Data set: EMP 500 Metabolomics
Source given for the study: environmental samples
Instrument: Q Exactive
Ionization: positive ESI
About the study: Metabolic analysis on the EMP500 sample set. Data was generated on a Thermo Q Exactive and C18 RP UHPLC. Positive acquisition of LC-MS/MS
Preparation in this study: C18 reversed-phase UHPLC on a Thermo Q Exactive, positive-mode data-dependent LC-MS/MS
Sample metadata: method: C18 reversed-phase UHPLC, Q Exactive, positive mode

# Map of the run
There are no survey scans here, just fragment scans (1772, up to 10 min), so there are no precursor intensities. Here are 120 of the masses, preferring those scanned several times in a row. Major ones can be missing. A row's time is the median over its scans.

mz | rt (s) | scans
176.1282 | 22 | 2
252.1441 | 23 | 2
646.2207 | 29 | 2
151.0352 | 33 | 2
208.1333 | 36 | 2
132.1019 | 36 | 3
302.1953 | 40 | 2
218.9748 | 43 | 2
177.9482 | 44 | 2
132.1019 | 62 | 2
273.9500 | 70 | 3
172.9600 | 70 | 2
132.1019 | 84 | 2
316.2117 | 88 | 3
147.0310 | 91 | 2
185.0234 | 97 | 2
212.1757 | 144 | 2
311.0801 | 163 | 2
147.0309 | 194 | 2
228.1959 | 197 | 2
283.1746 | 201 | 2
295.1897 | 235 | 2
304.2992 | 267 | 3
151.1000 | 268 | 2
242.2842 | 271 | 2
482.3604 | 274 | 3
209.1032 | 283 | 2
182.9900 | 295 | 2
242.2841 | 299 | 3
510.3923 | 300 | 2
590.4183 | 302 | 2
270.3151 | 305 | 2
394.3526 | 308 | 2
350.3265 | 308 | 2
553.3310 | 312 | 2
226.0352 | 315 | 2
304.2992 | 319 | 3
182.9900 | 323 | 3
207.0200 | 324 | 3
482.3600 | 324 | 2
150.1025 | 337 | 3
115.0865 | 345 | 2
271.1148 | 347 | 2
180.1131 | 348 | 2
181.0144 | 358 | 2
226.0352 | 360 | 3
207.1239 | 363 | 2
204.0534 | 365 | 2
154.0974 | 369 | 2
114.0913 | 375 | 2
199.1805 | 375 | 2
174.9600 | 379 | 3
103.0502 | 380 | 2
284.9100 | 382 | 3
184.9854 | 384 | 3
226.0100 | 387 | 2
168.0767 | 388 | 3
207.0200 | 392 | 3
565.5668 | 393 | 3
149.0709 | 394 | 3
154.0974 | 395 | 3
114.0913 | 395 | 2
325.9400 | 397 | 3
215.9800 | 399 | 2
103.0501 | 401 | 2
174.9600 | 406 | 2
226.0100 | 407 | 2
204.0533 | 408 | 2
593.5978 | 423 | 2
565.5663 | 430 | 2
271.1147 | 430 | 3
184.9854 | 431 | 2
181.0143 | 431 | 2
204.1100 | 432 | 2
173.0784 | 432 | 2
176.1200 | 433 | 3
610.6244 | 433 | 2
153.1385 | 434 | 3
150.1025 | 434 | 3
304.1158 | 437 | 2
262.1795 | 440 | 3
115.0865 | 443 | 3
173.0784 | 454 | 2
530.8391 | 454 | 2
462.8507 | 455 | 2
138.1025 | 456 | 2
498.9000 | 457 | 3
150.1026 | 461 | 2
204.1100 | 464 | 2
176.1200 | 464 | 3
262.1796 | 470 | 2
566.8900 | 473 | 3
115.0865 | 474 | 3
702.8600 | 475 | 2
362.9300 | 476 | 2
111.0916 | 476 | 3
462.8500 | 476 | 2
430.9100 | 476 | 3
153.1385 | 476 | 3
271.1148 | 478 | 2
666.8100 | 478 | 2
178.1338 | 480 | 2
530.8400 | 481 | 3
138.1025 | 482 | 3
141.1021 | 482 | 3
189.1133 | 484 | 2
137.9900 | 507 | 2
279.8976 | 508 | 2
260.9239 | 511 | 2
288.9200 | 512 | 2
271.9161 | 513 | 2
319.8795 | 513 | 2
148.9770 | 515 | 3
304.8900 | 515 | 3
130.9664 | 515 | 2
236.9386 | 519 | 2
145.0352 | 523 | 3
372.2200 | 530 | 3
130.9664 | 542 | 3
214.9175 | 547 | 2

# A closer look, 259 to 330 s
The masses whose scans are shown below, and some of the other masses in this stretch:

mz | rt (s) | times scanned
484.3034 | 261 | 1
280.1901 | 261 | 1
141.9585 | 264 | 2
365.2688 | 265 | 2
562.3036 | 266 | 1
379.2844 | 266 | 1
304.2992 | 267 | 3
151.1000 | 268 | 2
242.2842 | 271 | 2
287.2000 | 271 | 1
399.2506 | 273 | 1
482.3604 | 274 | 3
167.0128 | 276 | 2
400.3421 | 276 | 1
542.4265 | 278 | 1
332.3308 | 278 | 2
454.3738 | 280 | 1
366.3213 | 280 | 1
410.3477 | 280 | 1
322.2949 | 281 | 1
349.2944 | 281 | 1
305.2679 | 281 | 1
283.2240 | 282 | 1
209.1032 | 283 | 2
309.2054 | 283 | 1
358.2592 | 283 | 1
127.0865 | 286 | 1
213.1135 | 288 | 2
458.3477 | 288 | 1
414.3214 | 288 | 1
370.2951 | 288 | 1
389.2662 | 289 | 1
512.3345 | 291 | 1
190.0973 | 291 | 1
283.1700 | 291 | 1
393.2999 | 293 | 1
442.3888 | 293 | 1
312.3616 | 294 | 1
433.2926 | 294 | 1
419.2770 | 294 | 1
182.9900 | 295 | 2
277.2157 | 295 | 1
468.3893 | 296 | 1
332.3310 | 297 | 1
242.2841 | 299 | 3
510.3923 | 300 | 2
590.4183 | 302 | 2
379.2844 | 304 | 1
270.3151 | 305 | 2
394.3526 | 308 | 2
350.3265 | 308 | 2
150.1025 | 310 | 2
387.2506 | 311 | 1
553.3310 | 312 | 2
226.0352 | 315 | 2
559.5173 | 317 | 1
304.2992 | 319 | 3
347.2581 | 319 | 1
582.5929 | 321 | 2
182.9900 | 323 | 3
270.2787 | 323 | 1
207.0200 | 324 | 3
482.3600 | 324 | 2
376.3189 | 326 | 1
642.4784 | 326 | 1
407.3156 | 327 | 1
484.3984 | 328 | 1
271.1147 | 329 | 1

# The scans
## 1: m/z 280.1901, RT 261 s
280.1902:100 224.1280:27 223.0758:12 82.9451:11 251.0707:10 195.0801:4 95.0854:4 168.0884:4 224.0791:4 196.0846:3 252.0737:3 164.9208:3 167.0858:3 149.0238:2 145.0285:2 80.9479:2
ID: The ion is C16H26NO3+. A better scan would help confirm this.

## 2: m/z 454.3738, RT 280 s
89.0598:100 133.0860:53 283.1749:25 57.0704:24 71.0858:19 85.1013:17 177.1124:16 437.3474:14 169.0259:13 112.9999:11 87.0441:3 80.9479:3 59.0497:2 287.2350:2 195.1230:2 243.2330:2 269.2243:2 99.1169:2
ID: [M+NH4]+ of C23H48O7; a weak lead is CCCCCCCCCCCOCCOCCOCCOCCOCCOCCO or something close to it. Likely class: Organooxygen compounds.
Peak assignments: 437.3474: C23H49O7+; 283.1749: C12H27O7+; 177.1124: C8H17O4+; 133.0860: C6H13O3+; 89.0598: C4H9O2+; 85.1013: C6H13+; 71.0858: C5H11+; 57.0704: C4H9+

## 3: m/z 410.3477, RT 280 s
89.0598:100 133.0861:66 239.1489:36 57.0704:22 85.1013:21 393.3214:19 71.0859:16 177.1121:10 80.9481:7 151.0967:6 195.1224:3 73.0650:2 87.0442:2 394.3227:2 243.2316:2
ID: [M+NH4]+ of C21H44O6; a weak lead is 2-[2-[2-[2-(2-undecoxyethoxy)ethoxy]ethoxy]ethoxy]ethanol, CCCCCCCCCCCOCCOCCOCCOCCOCCO or something close to it. Likely class: Organooxygen compounds.
Peak assignments: 393.3214: C21H45O6+; 239.1489: C10H23O6+; 151.0967: C6H15O4+; 85.1013: C6H13+; 71.0859: C5H11+; 57.0704: C4H9+

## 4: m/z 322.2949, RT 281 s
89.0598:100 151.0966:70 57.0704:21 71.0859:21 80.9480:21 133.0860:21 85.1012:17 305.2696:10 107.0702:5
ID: [M+NH4]+ of C17H36O4; probably 2-[2-(2-undecoxyethoxy)ethoxy]ethanol, CCCCCCCCCCCOCCOCCOCCO or a near isomer. Likely class: Organooxygen compounds.
Peak assignments: 305.2696: C17H37O4+; 151.0966: C6H15O4+; 107.0702: C4H11O3+; 85.1012: C6H13+; 71.0859: C5H11+; 57.0704: C4H9+

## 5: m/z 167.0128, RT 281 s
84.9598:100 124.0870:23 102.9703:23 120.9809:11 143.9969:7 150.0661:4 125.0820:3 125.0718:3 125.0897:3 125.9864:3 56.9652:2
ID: Likely calcium adduct ion: CaC5H7N2O2+.

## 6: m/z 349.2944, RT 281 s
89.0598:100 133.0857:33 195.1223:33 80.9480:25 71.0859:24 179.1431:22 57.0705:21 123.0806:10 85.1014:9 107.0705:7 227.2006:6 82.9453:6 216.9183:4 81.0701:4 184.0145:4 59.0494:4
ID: [M+H]+ of C19H40O5; a weak lead is 2-[2-[2-(2-undecoxyethoxy)ethoxy]ethoxy]ethanol, CCCCCCCCCCCOCCOCCOCCOCCO or something close to it. Likely class: Organooxygen compounds.
Peak assignments: 195.1223: C8H19O5+; 179.1431: C12H19O+; 123.0806: C8H11O+; 107.0705: C4H11O3+; 85.1014: C6H13+; 71.0859: C5H11+; 57.0705: C4H9+

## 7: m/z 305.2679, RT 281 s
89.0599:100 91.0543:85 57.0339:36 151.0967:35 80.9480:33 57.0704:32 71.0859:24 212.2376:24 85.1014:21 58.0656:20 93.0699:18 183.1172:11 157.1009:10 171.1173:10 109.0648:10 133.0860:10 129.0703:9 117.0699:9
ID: Appears at about the same time as scan 4, and the two masses fit one molecule, C17H36O4, as [M+NH4]+ there and [M+H]+ here. [M+H]+ of C17H36O4; a weak lead is 2-[2-(2-undecoxyethoxy)ethoxy]ethanol, CCCCCCCCCCCOCCOCCOCCO or something close to it. Likely class: Organooxygen compounds.
Peak assignments: 151.0967: C6H15O4+; 109.0648: C7H9O+; 93.0699: C7H9+; 91.0543: C7H7+; 85.1014: C6H13+; 71.0859: C5H11+; 57.0704: C4H9+; 57.0339: C3H5O+

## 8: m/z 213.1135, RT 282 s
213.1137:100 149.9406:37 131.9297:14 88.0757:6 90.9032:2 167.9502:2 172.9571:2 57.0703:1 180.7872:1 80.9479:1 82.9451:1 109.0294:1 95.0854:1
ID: Reads as inorganic or metal-containing ion.

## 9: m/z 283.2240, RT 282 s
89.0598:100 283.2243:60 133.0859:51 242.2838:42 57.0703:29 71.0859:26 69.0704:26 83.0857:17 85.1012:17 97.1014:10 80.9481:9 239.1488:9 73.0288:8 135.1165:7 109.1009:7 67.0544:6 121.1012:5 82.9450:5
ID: Ion formula probably C15H32NaO3+.
Structure candidates for C15H32O3 [M+Na]+, most likely first: 2-(2-undecoxyethoxy)ethanol, CCCCCCCCCCCOCCOCCO, p=9%; not listed, p=91%
Peak assignments: 283.2243: C15H32NaO3+ (precursor); 135.1165: C10H15+; 121.1012: C9H13+; 109.1009: C8H13+; 97.1014: C7H13+; 85.1012: C6H13+; 83.0857: C6H11+; 73.0288: C3H5O2+; 71.0859: C5H11+; 69.0704: C5H9+; 67.0544: C5H7+; 57.0703: C4H9+

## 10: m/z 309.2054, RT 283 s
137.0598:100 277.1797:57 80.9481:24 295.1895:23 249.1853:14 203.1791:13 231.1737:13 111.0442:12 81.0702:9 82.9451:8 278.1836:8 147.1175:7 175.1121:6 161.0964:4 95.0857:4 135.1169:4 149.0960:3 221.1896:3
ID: C18H29O4+; most likely C18H28O4 as [M+H]+. No structure assigned.
Peak assignments: 295.1895: C17H27O4+; 277.1797: C17H25O3+; 249.1853: C16H25O2+; 231.1737: C16H23O+; 203.1791: C15H23+; 175.1121: C12H15O+; 161.0964: C11H13O+; 147.1175: C11H15+; 137.0598: C8H9O2+; 111.0442: C6H7O2+; 81.0702: C6H9+

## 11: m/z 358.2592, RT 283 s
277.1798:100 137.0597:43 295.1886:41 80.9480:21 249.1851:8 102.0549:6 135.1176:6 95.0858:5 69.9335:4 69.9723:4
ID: C19H36NO5+; most likely C19H32O5 as [M+NH4]+. No structure assigned.
Structure candidates for C19H32O5 [M+NH4]+, most likely first: COC(=O)CCCCCCCCCCC1(OC)OC(=O)C(C)=C1C, p=46%; COC1(OC)CC(=O)C(CCCCCCCCCCO)=C(C)C1=O, p=4%; not listed, p=50%
Peak assignments: 277.1798: C17H25O3+; 249.1851: C16H25O2+; 137.0597: C8H9O2+; 135.1176: C10H15+; 95.0858: C7H11+

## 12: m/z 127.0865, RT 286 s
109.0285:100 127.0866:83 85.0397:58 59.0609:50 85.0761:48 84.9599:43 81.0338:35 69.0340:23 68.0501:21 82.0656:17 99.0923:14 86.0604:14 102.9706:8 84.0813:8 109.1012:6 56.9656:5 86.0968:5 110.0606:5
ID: C6H11N2O+; most likely C6H10N2O as [M+H]+. No structure assigned.
Structure candidates for C6H10N2O [M+H]+, most likely first: 2,4-dimethyl-4,5-dihydro-1H-pyrimidin-6-one, CC1=NC(C)CC(=O)N1, p=41%; 2,5-dimethyl-4,5-dihydro-1H-pyrimidin-6-one, CC1=NCC(C)C(=O)N1, p=12%; 2-methyl-1,4,5,6-tetrahydro-1,3-diazepin-7-one, CC1=NCCCC(=O)N1, p=4%; not listed, p=43%
Peak assignments: 127.0866: C6H11N2O+ (precursor); 110.0606: C6H8NO+; 99.0923: C5H11N2+; 86.0604: C4H8NO+; 85.0761: C4H9N2+; 85.0397: C3H5N2O+; 84.0813: C5H10N+; 82.0656: C5H8N+; 81.0338: C5H5O+; 69.0340: C4H5O+; 68.0501: C4H6N+; 59.0609: C2H7N2+

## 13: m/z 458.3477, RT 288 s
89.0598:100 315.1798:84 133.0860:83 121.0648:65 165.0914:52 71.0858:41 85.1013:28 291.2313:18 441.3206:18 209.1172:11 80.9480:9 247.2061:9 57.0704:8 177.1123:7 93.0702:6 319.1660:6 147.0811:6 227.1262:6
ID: C25H48NO6+; most likely C25H44O6 as [M+NH4]+. No structure assigned. Likely class: Benzene and substituted derivatives.
Structure candidates for C25H44O6 [M+NH4]+, most likely first: CCCCCCC(C)(C)c1ccc(OCCOCCOCCOCCOCCO)cc1, p=28%; CCCCCCCCCc1ccc(OCCOCCOCCOCCOCCO)cc1, p=14%; not listed, p=58%
Peak assignments: 441.3206: C25H45O6+; 315.1798: C16H27O6+; 247.2061: C17H27O+; 209.1172: C12H17O3+; 165.0914: C10H13O2+; 147.0811: C10H11O+; 121.0648: C8H9O+; 93.0702: C7H9+; 85.1013: C6H13+; 71.0858: C5H11+; 57.0704: C4H9+

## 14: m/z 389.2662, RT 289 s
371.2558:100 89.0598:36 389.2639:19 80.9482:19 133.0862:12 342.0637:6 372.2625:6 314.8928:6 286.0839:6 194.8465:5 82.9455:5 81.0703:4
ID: C22H38NaO4+; most likely C22H38O4 as [M+Na]+. No structure assigned. A better scan would help confirm this.
Structure candidates for C22H38O4 [M+Na]+, most likely first: C=CC(O)(CC=CC1C(O)CC(=O)C1CCCCCCCO)CCCC, p=20%; CCCCCC(O)C=CC1C(CCCCCCC(=O)O)=C(CC)CC1O, p=6%; 7-[2-(3-hydroxydec-1-enyl)-5-oxocyclopentyl]heptanoic acid, CCCCCCCC(O)C=CC1CCC(=O)C1CCCCCCC(=O)O, p=5%; CCCCC(C)(O)CC=CC1C(O)CC(=O)C1CCCCCCC(C)=O, p=4%; CCC1CC(C)(C(O)C=CC2C(O)CC(=O)C2CCCCCCCO)C1, p=3%; not listed, p=62%
Peak assignments: 389.2639: C22H38NaO4+ (precursor); 371.2558: C22H36NaO3+; 81.0703: C6H9+

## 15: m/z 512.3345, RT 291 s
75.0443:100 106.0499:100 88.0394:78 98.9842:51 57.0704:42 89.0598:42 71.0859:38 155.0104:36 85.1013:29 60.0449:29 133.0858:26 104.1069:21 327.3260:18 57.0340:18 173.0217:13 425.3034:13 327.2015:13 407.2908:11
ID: Likely the lipid LPS O-18:0 (C24H50NO8P, [M+H]+).
Peak assignments: 425.3034: C21H46O6P+; 407.2908: C21H44O5P+; 327.3260: C21H43O2+; 173.0217: C3H10O6P+; 155.0104: C3H8O5P+; 133.0858: C6H13O3+; 106.0499: C3H8NO3+; 104.1069: C5H14NO+; 98.9842: H4O4P+; 89.0598: C4H9O2+; 88.0394: C3H6NO2+; 85.1013: C6H13+; 75.0443: C3H7O2+; 71.0859: C5H11+; 60.0449: C2H6NO+; 57.0704: C4H9+; 57.0340: C3H5O+

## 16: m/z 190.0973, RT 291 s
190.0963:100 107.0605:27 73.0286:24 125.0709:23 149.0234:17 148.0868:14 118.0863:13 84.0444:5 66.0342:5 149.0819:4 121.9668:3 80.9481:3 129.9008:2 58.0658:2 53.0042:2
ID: C10H12N3O+; most likely C10H11N3O as [M+H]+. No structure assigned.
Structure candidates for C10H11N3O [M+H]+, most likely first: Cc1cc(C)n2c(=O)cc(C)nc2n1 (in silico), p=12%; not listed, p=88%
Peak assignments: 190.0963: C10H12N3O+ (precursor); 148.0868: C8H10N3+; 125.0709: C6H9N2O+; 107.0605: C6H7N2+; 84.0444: C4H6NO+; 66.0342: C4H4N+; 58.0658: C3H8N+

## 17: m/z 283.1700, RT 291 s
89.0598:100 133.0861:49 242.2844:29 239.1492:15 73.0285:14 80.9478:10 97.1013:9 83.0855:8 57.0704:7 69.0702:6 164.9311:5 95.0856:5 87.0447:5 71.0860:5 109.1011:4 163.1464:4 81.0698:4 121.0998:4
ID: By mass alone: 133.0861 C6H13O3+, 97.1013 C7H13+, 95.0856 C7H11+, 89.0598 C4H9O2+, 83.0855 C6H11+, 73.0285 C3H5O2+, 69.0702 C5H9+, 57.0704 C4H9+. Commonly read as 133.0861 (polyethylene glycol unit), 89.0598 (polyethylene glycol unit), though other structures fit.

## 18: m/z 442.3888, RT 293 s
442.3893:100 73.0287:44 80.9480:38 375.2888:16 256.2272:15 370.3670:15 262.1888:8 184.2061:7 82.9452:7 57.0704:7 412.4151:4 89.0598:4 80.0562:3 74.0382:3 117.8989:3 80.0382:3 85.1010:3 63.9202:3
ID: Ion formula probably C26H52NO4+. A better scan would help confirm this.
Peak assignments: 442.3893: C26H52NO4+ (precursor); 370.3670: C23H48NO2+; 256.2272: C15H30NO2+; 184.2061: C12H26N+; 85.1010: C6H13+; 73.0287: C3H5O2+; 57.0704: C4H9+

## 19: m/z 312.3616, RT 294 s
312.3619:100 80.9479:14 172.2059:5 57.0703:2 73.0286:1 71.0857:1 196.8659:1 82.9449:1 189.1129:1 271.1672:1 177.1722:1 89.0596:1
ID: By mass alone: 172.2059 C11H26N+, 89.0596 C4H9O2+, 73.0286 C3H5O2+, 71.0857 C5H11+, 57.0703 C4H9+.

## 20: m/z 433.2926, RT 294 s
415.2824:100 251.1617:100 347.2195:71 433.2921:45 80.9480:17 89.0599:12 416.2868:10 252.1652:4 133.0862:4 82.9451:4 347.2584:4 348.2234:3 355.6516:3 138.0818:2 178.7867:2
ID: C24H42NaO5+; most likely C24H42O5 as [M+Na]+. No structure assigned.
Peak assignments: 433.2921: C24H42NaO5+ (precursor); 415.2824: C24H40NaO4+; 347.2195: C19H32NaO4+; 251.1617: C13H24NaO3+

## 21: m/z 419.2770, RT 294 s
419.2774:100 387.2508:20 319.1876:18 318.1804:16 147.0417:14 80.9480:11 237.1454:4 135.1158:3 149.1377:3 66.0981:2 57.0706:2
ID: C23H40NaO5+; most likely C23H40O5 as [M+Na]+. No structure assigned. Likely class: Fatty Acyls.
Peak assignments: 419.2774: C23H40NaO5+ (precursor); 387.2508: C22H36NaO4+; 319.1876: C17H28NaO4+; 318.1804: C17H27NaO4+•; 237.1454: C12H22NaO3+; 147.0417: C7H8NaO2+; 57.0706: C4H9+

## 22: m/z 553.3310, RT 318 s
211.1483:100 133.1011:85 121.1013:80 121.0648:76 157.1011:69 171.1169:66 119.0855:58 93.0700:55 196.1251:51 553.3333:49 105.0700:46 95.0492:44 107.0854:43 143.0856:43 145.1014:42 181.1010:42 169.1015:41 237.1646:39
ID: Tentative formulas, best first: C37H45O4+, score 0.68. The first would be C37H44O4 as [M+H]+. Assuming C37H45O4+: fragment formulas: 237.1646 C18H21+, 211.1483 C16H19+, 181.1010 C14H13+, 171.1169 C13H15+, 169.1015 C13H13+, 157.1011 C12H13+, 145.1014 C11H13+, 143.0856 C11H11+, 133.1011 C10H13+, 121.1013 C9H13+, 121.0648 C8H9O+, 119.0855 C9H11+, 107.0854 C8H11+, 105.0700 C8H9+, 95.0492 C6H7O+, 93.0700 C7H9+.

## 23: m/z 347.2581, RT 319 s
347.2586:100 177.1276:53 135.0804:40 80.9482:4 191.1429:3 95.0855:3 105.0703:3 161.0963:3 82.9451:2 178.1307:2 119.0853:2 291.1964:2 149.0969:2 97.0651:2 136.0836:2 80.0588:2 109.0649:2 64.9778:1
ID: C22H35O3+; most likely C22H34O3 as [M+H]+. No structure assigned.
Structure candidates for C22H34O3 [M+H]+, most likely first: CCCC=Cc1oc(C=CCCCCCCCCC(=O)O)c(C)c1C (in silico), p=17%; not listed, p=83%
Peak assignments: 347.2586: C22H35O3+ (precursor); 291.1964: C18H27O3+; 191.1429: C13H19O+; 177.1276: C12H17O+; 161.0963: C11H13O+; 135.0804: C9H11O+; 119.0853: C9H11+; 105.0703: C8H9+; 95.0855: C7H11+

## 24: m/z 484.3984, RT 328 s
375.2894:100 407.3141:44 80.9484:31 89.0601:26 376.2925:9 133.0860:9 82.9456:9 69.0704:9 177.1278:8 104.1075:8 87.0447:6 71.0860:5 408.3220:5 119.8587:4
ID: By mass alone: 133.0860 C6H13O3+, 104.1075 C5H14NO+, 89.0601 C4H9O2+, 87.0447 C4H7O2+, 71.0860 C5H11+, 69.0704 C5H9+. Commonly read as 89.0601 (polyethylene glycol unit), though other structures fit.

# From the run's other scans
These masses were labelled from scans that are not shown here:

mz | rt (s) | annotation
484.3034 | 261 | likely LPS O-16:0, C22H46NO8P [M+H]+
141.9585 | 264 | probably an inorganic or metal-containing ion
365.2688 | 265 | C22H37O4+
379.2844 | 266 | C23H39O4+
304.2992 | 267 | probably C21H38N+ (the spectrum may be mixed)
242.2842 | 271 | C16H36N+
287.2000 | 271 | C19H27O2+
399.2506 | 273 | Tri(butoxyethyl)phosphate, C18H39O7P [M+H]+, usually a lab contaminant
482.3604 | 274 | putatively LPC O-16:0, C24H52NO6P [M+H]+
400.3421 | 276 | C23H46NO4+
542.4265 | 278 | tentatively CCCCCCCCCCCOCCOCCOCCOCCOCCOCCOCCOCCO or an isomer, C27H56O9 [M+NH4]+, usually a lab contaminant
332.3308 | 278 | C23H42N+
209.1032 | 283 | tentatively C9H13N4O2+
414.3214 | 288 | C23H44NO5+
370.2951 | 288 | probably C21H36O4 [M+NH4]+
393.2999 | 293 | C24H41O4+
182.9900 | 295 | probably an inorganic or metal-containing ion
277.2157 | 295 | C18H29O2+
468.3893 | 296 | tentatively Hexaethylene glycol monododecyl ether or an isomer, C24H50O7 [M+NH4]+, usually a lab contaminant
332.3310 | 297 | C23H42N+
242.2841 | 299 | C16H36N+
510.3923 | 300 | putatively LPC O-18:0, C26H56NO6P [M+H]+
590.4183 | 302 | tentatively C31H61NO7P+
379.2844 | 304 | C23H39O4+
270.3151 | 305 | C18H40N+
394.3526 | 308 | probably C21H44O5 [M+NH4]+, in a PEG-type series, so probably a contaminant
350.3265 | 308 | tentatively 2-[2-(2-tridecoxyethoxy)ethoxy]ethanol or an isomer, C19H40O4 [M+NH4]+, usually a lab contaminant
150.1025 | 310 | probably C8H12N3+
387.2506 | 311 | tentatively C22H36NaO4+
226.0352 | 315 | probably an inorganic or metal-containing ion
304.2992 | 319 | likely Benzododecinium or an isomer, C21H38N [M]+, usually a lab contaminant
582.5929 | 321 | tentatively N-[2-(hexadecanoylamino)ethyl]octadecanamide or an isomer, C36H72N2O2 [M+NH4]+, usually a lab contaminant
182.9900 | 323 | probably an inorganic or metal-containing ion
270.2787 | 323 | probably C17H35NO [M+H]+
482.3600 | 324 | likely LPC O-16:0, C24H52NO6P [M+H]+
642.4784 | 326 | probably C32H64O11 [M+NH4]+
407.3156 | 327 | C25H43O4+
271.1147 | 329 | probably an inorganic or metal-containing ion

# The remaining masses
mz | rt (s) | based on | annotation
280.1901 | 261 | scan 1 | probably C16H26NO3+
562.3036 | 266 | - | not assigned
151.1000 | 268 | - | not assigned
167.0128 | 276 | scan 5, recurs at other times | probably a calcium adduct ion (perhaps background, or a peak's tail)
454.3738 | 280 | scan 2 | tentatively CCCCCCCCCCCOCCOCCOCCOCCOCCOCCO or an isomer, C23H48O7 [M+NH4]+, usually a lab contaminant
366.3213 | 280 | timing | probably [M+NH4]+ of the molecule that gives 349.2944 (C19H40O5), usually a lab contaminant
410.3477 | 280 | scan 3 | tentatively 2-[2-[2-[2-(2-undecoxyethoxy)ethoxy]ethoxy]ethoxy]ethanol or an isomer, C21H44O6 [M+NH4]+, usually a lab contaminant
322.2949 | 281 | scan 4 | likely 2-[2-(2-undecoxyethoxy)ethoxy]ethanol or an isomer, C17H36O4 [M+NH4]+, usually a lab contaminant
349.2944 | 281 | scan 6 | tentatively 2-[2-[2-(2-undecoxyethoxy)ethoxy]ethoxy]ethanol or an isomer, C19H40O5 [M+H]+, usually a lab contaminant
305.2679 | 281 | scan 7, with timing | probably [M+H]+ of the molecule that gives 322.2949 (likely 2-[2-(2-undecoxyethoxy)ethoxy]ethanol or an isomer), usually a lab contaminant
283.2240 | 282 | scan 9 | tentatively C15H32NaO3+
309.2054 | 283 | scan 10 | probably C18H28O4 [M+H]+
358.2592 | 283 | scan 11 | probably C19H32O5 [M+NH4]+
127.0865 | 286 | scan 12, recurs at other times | probably C6H10N2O [M+H]+ (perhaps background, or a peak's tail)
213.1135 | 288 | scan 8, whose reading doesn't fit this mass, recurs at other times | not assigned (perhaps background, or a peak's tail)
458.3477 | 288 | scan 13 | probably C25H44O6 [M+NH4]+
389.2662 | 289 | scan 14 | probably C22H38O4 [M+Na]+
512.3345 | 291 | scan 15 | likely LPS O-18:0, C24H50NO8P [M+H]+
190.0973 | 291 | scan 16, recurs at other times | probably C10H11N3O [M+H]+ (perhaps background, or a peak's tail)
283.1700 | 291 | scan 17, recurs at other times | not assigned (perhaps background, or a peak's tail)
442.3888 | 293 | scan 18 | tentatively C26H52NO4+
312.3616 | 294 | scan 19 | not assigned
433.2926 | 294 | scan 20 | probably C24H42O5 [M+Na]+
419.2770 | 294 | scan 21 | probably C23H40O5 [M+Na]+
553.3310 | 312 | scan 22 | not assigned
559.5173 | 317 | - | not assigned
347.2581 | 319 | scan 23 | probably C22H34O3 [M+H]+
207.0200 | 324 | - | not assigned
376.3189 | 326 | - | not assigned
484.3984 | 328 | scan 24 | not assigned

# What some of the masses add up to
- At 281 s, 2 masses probably come from one molecule, likely 2-[2-(2-undecoxyethoxy)ethoxy]ethanol or an isomer (C17H36O4), usually a lab contaminant: 322.2949 [M+NH4]+ and 305.2679 [M+H]+.
- At 281 s, 2 masses probably come from one molecule, tentatively 2-[2-[2-(2-undecoxyethoxy)ethoxy]ethoxy]ethanol or an isomer (C19H40O5), usually a lab contaminant: 349.2944 [M+H]+ and 366.3213 [M+NH4]+.